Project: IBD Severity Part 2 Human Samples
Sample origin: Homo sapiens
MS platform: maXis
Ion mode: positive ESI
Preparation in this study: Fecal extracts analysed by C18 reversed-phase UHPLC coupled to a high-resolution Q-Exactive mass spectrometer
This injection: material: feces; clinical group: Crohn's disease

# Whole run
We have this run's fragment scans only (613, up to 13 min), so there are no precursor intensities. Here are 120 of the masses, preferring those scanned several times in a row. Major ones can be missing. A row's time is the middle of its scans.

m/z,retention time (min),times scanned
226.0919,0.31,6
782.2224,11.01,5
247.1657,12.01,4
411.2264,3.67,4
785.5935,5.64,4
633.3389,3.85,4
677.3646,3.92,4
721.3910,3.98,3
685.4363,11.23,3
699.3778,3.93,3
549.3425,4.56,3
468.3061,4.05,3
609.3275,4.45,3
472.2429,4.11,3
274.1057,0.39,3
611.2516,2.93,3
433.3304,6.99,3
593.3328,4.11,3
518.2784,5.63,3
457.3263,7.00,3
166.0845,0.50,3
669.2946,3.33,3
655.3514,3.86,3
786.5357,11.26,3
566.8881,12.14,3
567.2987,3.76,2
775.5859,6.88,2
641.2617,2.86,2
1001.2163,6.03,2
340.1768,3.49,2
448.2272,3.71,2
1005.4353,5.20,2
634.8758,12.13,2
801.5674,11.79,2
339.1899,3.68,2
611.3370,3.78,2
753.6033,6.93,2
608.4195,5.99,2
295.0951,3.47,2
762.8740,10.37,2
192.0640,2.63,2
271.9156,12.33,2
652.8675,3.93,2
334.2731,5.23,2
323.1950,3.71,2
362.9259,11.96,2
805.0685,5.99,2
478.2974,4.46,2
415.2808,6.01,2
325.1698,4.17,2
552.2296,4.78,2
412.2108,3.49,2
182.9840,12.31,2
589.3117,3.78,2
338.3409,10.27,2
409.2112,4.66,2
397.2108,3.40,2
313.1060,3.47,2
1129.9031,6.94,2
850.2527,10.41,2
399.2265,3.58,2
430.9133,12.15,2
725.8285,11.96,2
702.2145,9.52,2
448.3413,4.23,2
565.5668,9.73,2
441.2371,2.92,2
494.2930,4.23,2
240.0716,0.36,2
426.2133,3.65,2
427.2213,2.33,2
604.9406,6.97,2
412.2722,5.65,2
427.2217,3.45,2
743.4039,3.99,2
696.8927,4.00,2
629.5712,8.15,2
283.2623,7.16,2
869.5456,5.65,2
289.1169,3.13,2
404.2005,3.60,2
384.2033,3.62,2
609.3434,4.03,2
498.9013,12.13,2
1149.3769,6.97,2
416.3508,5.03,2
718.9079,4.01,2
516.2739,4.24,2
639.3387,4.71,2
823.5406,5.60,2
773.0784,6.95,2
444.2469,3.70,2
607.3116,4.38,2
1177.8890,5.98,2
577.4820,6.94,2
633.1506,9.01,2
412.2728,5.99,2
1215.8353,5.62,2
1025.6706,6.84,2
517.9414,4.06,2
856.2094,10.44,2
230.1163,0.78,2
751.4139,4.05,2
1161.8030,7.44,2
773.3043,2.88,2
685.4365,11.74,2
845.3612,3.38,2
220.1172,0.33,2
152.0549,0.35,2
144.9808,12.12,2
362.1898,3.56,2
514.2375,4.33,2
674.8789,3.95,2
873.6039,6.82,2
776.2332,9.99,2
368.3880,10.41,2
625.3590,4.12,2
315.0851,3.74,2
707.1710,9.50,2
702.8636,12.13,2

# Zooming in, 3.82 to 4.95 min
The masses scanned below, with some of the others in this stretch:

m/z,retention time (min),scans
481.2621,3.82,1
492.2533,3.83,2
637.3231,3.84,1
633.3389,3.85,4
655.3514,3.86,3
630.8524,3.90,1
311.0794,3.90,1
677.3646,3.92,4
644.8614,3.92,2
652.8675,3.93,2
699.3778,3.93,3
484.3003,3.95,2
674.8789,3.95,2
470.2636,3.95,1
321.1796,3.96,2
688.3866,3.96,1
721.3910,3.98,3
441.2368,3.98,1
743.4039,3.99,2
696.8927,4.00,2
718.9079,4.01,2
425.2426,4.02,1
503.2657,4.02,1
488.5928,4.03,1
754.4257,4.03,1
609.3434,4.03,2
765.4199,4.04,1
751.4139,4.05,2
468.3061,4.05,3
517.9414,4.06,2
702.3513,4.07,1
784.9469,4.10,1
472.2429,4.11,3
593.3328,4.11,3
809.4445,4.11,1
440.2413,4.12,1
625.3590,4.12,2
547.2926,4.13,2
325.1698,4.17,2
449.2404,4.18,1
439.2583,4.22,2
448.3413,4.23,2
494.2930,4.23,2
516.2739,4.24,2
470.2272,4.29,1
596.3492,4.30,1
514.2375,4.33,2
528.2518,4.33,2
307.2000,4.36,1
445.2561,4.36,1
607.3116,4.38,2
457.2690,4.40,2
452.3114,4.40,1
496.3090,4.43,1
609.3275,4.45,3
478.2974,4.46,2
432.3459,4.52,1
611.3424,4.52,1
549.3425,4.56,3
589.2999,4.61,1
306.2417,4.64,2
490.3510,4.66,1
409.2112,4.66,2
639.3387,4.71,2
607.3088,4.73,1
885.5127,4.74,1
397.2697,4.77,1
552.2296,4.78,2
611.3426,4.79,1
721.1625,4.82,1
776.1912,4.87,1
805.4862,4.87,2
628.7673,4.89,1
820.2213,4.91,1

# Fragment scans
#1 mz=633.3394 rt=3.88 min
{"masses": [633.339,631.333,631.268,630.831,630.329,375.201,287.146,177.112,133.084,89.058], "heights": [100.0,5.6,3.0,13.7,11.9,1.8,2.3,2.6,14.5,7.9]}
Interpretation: Small ions: 89.058 C4H9O2+. Possible markers: 89.058 (polyethylene glycol unit).

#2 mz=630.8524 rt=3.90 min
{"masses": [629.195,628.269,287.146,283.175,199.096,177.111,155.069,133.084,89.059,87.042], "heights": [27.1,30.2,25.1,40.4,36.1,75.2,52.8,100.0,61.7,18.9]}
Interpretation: Small ions: 89.059 C4H9O2+, 87.042 C4H7O2+. Possible markers: 89.059 (polyethylene glycol unit).

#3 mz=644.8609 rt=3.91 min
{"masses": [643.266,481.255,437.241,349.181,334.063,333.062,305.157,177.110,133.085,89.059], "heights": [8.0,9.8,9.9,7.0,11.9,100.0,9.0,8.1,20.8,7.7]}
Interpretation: Small ions: 89.059 C4H9O2+.

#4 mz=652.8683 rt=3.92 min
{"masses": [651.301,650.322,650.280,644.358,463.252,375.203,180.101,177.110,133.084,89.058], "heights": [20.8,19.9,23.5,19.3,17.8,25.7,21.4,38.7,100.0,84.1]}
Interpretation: Small ions: 89.058 C4H9O2+. Possible markers: 89.058 (polyethylene glycol unit).

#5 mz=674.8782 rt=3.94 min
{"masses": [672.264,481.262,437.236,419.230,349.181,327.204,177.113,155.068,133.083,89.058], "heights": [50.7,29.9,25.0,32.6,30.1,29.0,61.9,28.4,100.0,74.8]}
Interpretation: Small ions: 89.058 C4H9O2+. Possible markers: 89.058 (polyethylene glycol unit).

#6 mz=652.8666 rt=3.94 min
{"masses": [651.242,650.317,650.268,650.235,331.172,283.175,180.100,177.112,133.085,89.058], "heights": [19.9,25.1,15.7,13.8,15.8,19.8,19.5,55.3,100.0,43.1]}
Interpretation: Small ions: 89.058 C4H9O2+. Possible markers: 89.058 (polyethylene glycol unit).

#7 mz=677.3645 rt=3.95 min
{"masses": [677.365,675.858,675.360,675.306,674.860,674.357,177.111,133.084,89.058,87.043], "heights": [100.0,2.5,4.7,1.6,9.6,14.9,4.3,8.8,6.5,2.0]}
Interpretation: Small ions: 89.058 C4H9O2+, 87.043 C4H7O2+. Possible markers: 89.058 (polyethylene glycol unit).

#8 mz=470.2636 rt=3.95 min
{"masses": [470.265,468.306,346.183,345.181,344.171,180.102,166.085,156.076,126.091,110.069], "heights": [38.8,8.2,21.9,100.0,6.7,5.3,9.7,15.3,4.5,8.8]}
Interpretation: Formula candidates: C26H36N3O5+, score 0.24.

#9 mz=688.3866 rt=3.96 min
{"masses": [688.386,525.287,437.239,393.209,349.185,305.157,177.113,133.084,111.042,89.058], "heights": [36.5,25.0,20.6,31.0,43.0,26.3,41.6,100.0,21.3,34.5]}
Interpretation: Formula candidates: C34H58NO13+, score 0.14. Small ions: 89.058 C4H9O2+. Possible markers: 89.058 (polyethylene glycol unit).

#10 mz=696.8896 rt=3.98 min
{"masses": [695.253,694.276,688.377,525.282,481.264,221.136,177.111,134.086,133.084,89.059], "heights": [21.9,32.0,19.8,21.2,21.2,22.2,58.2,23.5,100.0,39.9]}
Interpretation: Small ions: 89.059 C4H9O2+. Possible markers: 89.059 (polyethylene glycol unit).

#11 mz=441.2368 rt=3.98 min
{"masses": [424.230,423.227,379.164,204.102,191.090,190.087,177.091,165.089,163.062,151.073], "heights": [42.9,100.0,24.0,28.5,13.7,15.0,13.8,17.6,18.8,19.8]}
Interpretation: Ion formula probably C25H33N2O5+. (p = 0.84).
Peak assignments:
  m/z 151.073 C9H11O2+
  m/z 165.089 C10H13O2+
  m/z 177.091 C11H13O2+
  m/z 191.090 C8H15O5+
  m/z 204.102 C12H14NO2+
  m/z 379.164 C22H23N2O4+
  m/z 423.227 C25H31N2O4+ loss of H2O
Possible structures for C25H32N2O5 [M+H]+ (probability):
  Ifetroban, CCCCCNC(=O)c1coc(C2C3CCC(O3)C2Cc2ccccc2CCC(=O)O)n1, p=0.47
  not listed, p=0.53

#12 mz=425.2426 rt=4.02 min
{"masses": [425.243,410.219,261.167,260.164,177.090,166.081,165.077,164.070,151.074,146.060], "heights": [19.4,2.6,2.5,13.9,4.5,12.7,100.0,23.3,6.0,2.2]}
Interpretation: Ion formula probably C25H33N2O4+. (p = 0.70).
Peak assignments:
  m/z 151.074 C9H11O2+
  m/z 164.070 C9H10NO2+
  m/z 177.090 C11H13O2+
  m/z 260.164 C16H22NO2+
  m/z 425.243 C25H33N2O4+ precursor

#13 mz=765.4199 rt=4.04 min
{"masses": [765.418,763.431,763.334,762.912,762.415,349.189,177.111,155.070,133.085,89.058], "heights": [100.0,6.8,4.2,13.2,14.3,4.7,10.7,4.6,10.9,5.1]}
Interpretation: Small ions: 89.058 C4H9O2+. Possible markers: 89.058 (polyethylene glycol unit).

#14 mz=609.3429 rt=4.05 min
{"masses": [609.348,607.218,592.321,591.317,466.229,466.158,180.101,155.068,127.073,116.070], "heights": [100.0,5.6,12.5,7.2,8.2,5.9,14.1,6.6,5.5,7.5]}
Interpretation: Small ions: 116.070 C5H10NO2+.

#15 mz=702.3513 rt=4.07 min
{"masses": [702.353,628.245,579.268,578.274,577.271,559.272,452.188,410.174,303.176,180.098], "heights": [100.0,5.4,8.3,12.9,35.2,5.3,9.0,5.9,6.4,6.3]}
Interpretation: Formula candidates: C41H47F3N3O4+, score 0.84. If right, neutral C41H46F3N3O4, [M+H]+.

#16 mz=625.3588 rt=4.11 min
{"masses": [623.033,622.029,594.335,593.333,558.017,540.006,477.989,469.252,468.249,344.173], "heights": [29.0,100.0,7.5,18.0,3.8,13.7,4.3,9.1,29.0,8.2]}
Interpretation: The ion is C34H49N4O7+. A better scan would help confirm this. Some main peaks are unassigned, so the spectrum may be mixed.

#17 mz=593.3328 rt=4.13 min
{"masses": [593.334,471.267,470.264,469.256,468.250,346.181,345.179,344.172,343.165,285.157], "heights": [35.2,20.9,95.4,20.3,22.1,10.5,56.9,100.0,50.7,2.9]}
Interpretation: Likely formula C33H44N4O6 ([M+H]+, ion C33H45N4O6+). (p = 0.99). Likely class: Tetrapyrroles and derivatives.
Peak assignments:
  m/z 344.172 C22H22N3O+
  m/z 469.256 C28H37O6+
  m/z 593.334 C33H45N4O6+ precursor
Possible structures for C33H44N4O6 [M+H]+ (probability):
  Urobilinogen, CCC1=C(C)C(Cc2[nH]c(Cc3[nH]c(CC4NC(=O)C(C)=C4CC)c(C)c3CCC(=O)O)c(CCC(=O)O)c2C)NC1=O, p=0.49
  CCC1=C(C)C(Cc2[nH]c(Cc3[nH]c(CC4NC(=O)C(CC)=C4C)c(C)c3CCC(=O)O)c(CCC(=O)O)c2C)NC1=O, p=0.03
  CCC=C(C)C(Cc1[nH]c(C=C2N=C(CC3NC(=O)C(C)=C3CC)C(C)=C2CCC(=O)O)c(CCC(=O)O)c1C)NC=O, p=0.03
  not listed, p=0.45

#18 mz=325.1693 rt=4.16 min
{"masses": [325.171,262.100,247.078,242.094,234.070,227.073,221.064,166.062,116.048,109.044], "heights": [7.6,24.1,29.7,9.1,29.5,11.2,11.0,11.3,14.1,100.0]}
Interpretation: Putatively Citalopram (C20H21FN2O, [M+H]+): CN(C)CCCC1(c2ccc(F)cc2)OCc2cc(C#N)ccc21.
Peak assignments:
  m/z 109.044 C7H6F+ fluorobenzyl
  m/z 166.062 C12H8N+
  m/z 242.094 C15H13FNO+ loss of C5H9N
  m/z 262.100 C18H13FN+
  m/z 325.171 C20H22FN2O+ precursor

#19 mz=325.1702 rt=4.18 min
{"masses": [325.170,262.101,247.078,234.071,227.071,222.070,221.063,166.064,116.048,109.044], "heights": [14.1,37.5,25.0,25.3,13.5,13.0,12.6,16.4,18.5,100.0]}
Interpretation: Level 2: Citalopram | C20H21FN2O | [M+H]+ | O1Cc2cc(C#N)ccc2C1(CCCN(C)C)c1ccc(F)cc1. Belongs to Benzenoids > Benzene and substituted derivatives.
Peak assignments:
  m/z 109.044 C7H6F+ fluorobenzyl
  m/z 222.070 C15H9FN+
  m/z 262.101 C18H13FN+
  m/z 325.170 C20H22FN2O+ precursor

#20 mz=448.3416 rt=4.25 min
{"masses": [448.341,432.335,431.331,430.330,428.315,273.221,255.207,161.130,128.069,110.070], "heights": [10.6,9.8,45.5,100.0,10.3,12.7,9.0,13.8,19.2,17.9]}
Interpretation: The ion is C27H46NO4+. (p = 1.00). Likely class: Steroids and steroid derivatives.
Peak assignments:
  m/z 128.069 C6H10NO2+
  m/z 161.130 C12H17+
  m/z 255.207 C19H27+
  m/z 273.221 C19H29O+
  m/z 430.330 C27H44NO3+ loss of H2O
  m/z 448.341 C27H46NO4+ precursor

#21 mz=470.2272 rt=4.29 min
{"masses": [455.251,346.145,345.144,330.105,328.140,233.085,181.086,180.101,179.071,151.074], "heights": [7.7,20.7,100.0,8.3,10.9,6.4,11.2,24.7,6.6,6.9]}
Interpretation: No confident match or formula.

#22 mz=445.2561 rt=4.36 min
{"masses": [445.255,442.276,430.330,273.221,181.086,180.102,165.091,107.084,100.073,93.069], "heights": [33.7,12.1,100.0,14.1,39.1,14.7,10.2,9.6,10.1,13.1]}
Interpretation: Small ions: 93.069 C7H9+.

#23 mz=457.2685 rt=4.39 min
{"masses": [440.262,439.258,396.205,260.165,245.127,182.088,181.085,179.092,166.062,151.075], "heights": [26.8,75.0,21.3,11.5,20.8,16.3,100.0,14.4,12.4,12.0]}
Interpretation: Likely formula C26H36N2O5 ([M+H]+, ion C26H37N2O5+). (p = 0.77). Likely class: Benzene and substituted derivatives.
Peak assignments:
  m/z 151.075 C9H11O2+
  m/z 166.062 C12H8N+
  m/z 181.085 C10H13O3+
  m/z 245.127 C14H17N2O2+
  m/z 439.258 C26H35N2O4+ loss of H2O

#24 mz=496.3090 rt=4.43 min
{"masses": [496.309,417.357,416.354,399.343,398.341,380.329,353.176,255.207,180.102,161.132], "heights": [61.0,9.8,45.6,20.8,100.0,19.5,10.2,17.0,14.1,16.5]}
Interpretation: Likely formula C27H45NO5S ([M+H]+, ion C27H46NO5S+). (p = 0.95).
Peak assignments:
  m/z 161.132 C12H17+
  m/z 180.102 C7H18NO2S+
  m/z 255.207 C19H27+
  m/z 353.176 C19H29O4S+
  m/z 380.329 C24H46NS+
  m/z 398.341 C27H44NO+ loss of H2O4S
  m/z 496.309 C27H46NO5S+ precursor
Possible structures for C27H45NO5S [M+H]+ (probability):
  CC1CCC2(NC1)OC1CC3C4CCC5CC(OS(=O)(=O)O)CCC5(C)C4CCC3(C)C1C2C (in silico), p=0.19
  not listed, p=0.81

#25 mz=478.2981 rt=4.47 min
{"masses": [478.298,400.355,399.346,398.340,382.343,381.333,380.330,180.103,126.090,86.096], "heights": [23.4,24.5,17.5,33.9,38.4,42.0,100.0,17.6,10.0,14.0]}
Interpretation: The ion is C27H44NO4S+. Another ion of the same compound would help confirm this. (p = 0.94).
Peak assignments:
  m/z 86.096 C5H12N+
  m/z 126.090 C7H12NO+
  m/z 180.103 C7H18NO2S+
  m/z 380.330 C27H42N+ loss of H2O4S
  m/z 382.343 C27H44N+ loss of O4S
  m/z 398.340 C27H44NO+ loss of SO3
  m/z 478.298 C27H44NO4S+ precursor

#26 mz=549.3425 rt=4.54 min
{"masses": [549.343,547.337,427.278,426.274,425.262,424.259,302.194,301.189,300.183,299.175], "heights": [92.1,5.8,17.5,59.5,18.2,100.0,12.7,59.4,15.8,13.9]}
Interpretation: Likely formula C32H44N4O4 ([M+H]+, ion C32H45N4O4+). (p = 0.94) Likely class: Tetrapyrroles and derivatives.

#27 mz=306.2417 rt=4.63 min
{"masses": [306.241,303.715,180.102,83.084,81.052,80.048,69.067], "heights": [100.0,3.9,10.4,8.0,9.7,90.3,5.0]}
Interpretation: The ion is C19H32NO2+. (p = 0.97).
Peak assignments:
  m/z 80.048 C5H6N+
  m/z 83.084 C6H11+
  m/z 180.102 C10H14NO2+
  m/z 306.241 C19H32NO2+ precursor

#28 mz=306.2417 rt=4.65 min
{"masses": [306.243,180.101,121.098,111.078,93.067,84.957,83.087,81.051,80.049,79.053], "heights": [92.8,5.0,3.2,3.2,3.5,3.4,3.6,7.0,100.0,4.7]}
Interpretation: The ion is C19H32NO2+. (p = 1.00).
Peak assignments:
  m/z 79.053 C6H7+
  m/z 80.049 C5H6N+
  m/z 180.101 C10H14NO2+
  m/z 306.243 C19H32NO2+ precursor

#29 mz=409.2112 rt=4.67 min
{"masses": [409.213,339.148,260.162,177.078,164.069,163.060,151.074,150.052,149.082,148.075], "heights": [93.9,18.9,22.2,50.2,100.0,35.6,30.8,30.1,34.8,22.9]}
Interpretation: Unknown.

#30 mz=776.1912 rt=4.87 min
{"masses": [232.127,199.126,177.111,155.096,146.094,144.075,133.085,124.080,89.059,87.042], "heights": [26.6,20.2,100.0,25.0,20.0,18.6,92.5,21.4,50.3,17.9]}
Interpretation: Small ions: 89.059 C4H9O2+, 87.042 C4H7O2+. Possible markers: 89.059 (polyethylene glycol unit).

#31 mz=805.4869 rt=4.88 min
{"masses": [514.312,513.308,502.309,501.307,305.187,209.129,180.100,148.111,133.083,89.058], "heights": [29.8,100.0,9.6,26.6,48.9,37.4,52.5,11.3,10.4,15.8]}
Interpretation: Small ions: 89.058 C4H9O2+. Possible markers: 89.058 (polyethylene glycol unit).

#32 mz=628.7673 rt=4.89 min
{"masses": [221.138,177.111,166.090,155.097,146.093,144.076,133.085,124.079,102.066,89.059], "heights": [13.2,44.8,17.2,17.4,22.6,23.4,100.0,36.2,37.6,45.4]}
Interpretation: Small ions: 89.059 C4H9O2+. Possible markers: 89.059 (polyethylene glycol unit).

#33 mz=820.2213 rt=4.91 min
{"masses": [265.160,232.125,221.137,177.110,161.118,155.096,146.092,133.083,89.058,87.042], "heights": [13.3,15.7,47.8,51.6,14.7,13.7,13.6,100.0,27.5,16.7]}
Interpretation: Small ions: 89.058 C4H9O2+, 87.042 C4H7O2+. Possible markers: 89.058 (polyethylene glycol unit).

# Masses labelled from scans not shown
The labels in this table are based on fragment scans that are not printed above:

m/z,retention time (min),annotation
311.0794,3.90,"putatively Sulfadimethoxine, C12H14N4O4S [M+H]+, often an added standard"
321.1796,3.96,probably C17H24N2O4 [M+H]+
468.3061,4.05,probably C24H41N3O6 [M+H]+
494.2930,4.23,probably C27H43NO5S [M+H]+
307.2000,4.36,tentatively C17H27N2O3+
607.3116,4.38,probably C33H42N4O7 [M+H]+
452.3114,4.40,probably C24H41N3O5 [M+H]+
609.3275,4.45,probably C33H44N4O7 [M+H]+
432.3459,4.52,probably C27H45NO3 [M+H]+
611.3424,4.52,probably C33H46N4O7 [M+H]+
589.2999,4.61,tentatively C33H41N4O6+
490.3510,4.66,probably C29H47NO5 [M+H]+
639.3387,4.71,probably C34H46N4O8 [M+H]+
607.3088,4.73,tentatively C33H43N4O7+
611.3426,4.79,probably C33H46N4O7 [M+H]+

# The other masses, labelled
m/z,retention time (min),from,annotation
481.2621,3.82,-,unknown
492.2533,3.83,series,"probably a PEG-type polymer or detergent, one of a series 44.026 Da apart in neutral mass"
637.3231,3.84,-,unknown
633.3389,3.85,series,"probably a PEG-type polymer or detergent, one of a series 44.026 Da apart in neutral mass"
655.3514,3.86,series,"probably a PEG-type polymer or detergent, one of a series 44.026 Da apart in neutral mass"
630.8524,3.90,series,"probably a PEG-type polymer or detergent, one of a series 44.026 Da apart in neutral mass"
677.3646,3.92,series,"probably a PEG-type polymer or detergent, one of a series 44.026 Da apart in neutral mass"
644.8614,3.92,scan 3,unknown
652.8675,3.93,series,"probably a PEG-type polymer or detergent, one of a series 44.026 Da apart in neutral mass"
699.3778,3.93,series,"probably a PEG-type polymer or detergent, one of a series 44.026 Da apart in neutral mass"
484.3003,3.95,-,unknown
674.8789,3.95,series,"probably a PEG-type polymer or detergent, one of a series 44.026 Da apart in neutral mass"
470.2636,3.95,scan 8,unknown
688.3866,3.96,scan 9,unknown
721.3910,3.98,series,"probably a PEG-type polymer or detergent, one of a series 44.026 Da apart in neutral mass"
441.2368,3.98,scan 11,tentatively C25H33N2O5+
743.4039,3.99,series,"probably a PEG-type polymer or detergent, one of a series 44.026 Da apart in neutral mass"
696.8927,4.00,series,"probably a PEG-type polymer or detergent, one of a series 44.026 Da apart in neutral mass"
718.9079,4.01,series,"probably a PEG-type polymer or detergent, one of a series 44.026 Da apart in neutral mass"
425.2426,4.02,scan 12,tentatively C25H33N2O4+
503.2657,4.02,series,"probably a PEG-type polymer or detergent, one of a series 44.026 Da apart in neutral mass"
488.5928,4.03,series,"probably a PEG-type polymer or detergent, one of a series 44.026 Da apart in neutral mass"
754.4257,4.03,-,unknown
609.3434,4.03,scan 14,unknown
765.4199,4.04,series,"probably a PEG-type polymer or detergent, one of a series 44.026 Da apart in neutral mass"
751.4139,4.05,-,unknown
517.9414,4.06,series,"probably a PEG-type polymer or detergent, one of a series 44.026 Da apart in neutral mass"
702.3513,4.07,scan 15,unknown
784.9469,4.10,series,"probably a PEG-type polymer or detergent, one of a series 44.026 Da apart in neutral mass"
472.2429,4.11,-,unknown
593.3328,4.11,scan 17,probably C33H44N4O6 [M+H]+
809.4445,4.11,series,"probably a PEG-type polymer or detergent, one of a series 44.026 Da apart in neutral mass"
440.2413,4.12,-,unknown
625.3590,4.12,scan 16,probably C34H49N4O7+ (the spectrum may be mixed)
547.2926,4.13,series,"probably a PEG-type polymer or detergent, one of a series 44.026 Da apart in neutral mass"
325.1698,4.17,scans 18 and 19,"putatively Citalopram, C20H21FN2O [M+H]+"
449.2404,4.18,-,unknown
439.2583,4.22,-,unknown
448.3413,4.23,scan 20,C27H46NO4+
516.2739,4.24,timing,probably [M+Na]+ of the molecule that gives 494.2930 (C27H43NO5S)
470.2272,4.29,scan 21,unknown
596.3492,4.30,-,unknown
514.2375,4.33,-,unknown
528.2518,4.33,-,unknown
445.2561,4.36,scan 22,unknown
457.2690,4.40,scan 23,probably C26H36N2O5 [M+H]+
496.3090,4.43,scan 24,probably C27H45NO5S [M+H]+
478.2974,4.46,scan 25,probably C27H44NO4S+
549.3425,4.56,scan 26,probably C32H44N4O4 [M+H]+
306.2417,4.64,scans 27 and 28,C19H32NO2+
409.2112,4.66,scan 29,unknown
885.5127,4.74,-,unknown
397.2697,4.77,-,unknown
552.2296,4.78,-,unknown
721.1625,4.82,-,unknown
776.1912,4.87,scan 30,unknown
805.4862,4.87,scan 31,unknown
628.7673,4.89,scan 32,unknown
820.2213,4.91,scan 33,unknown

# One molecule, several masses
- At 4.23 min, 2 masses probably come from one molecule, C27H43NO5S: 494.2930 [M+H]+ and 516.2739 [M+Na]+.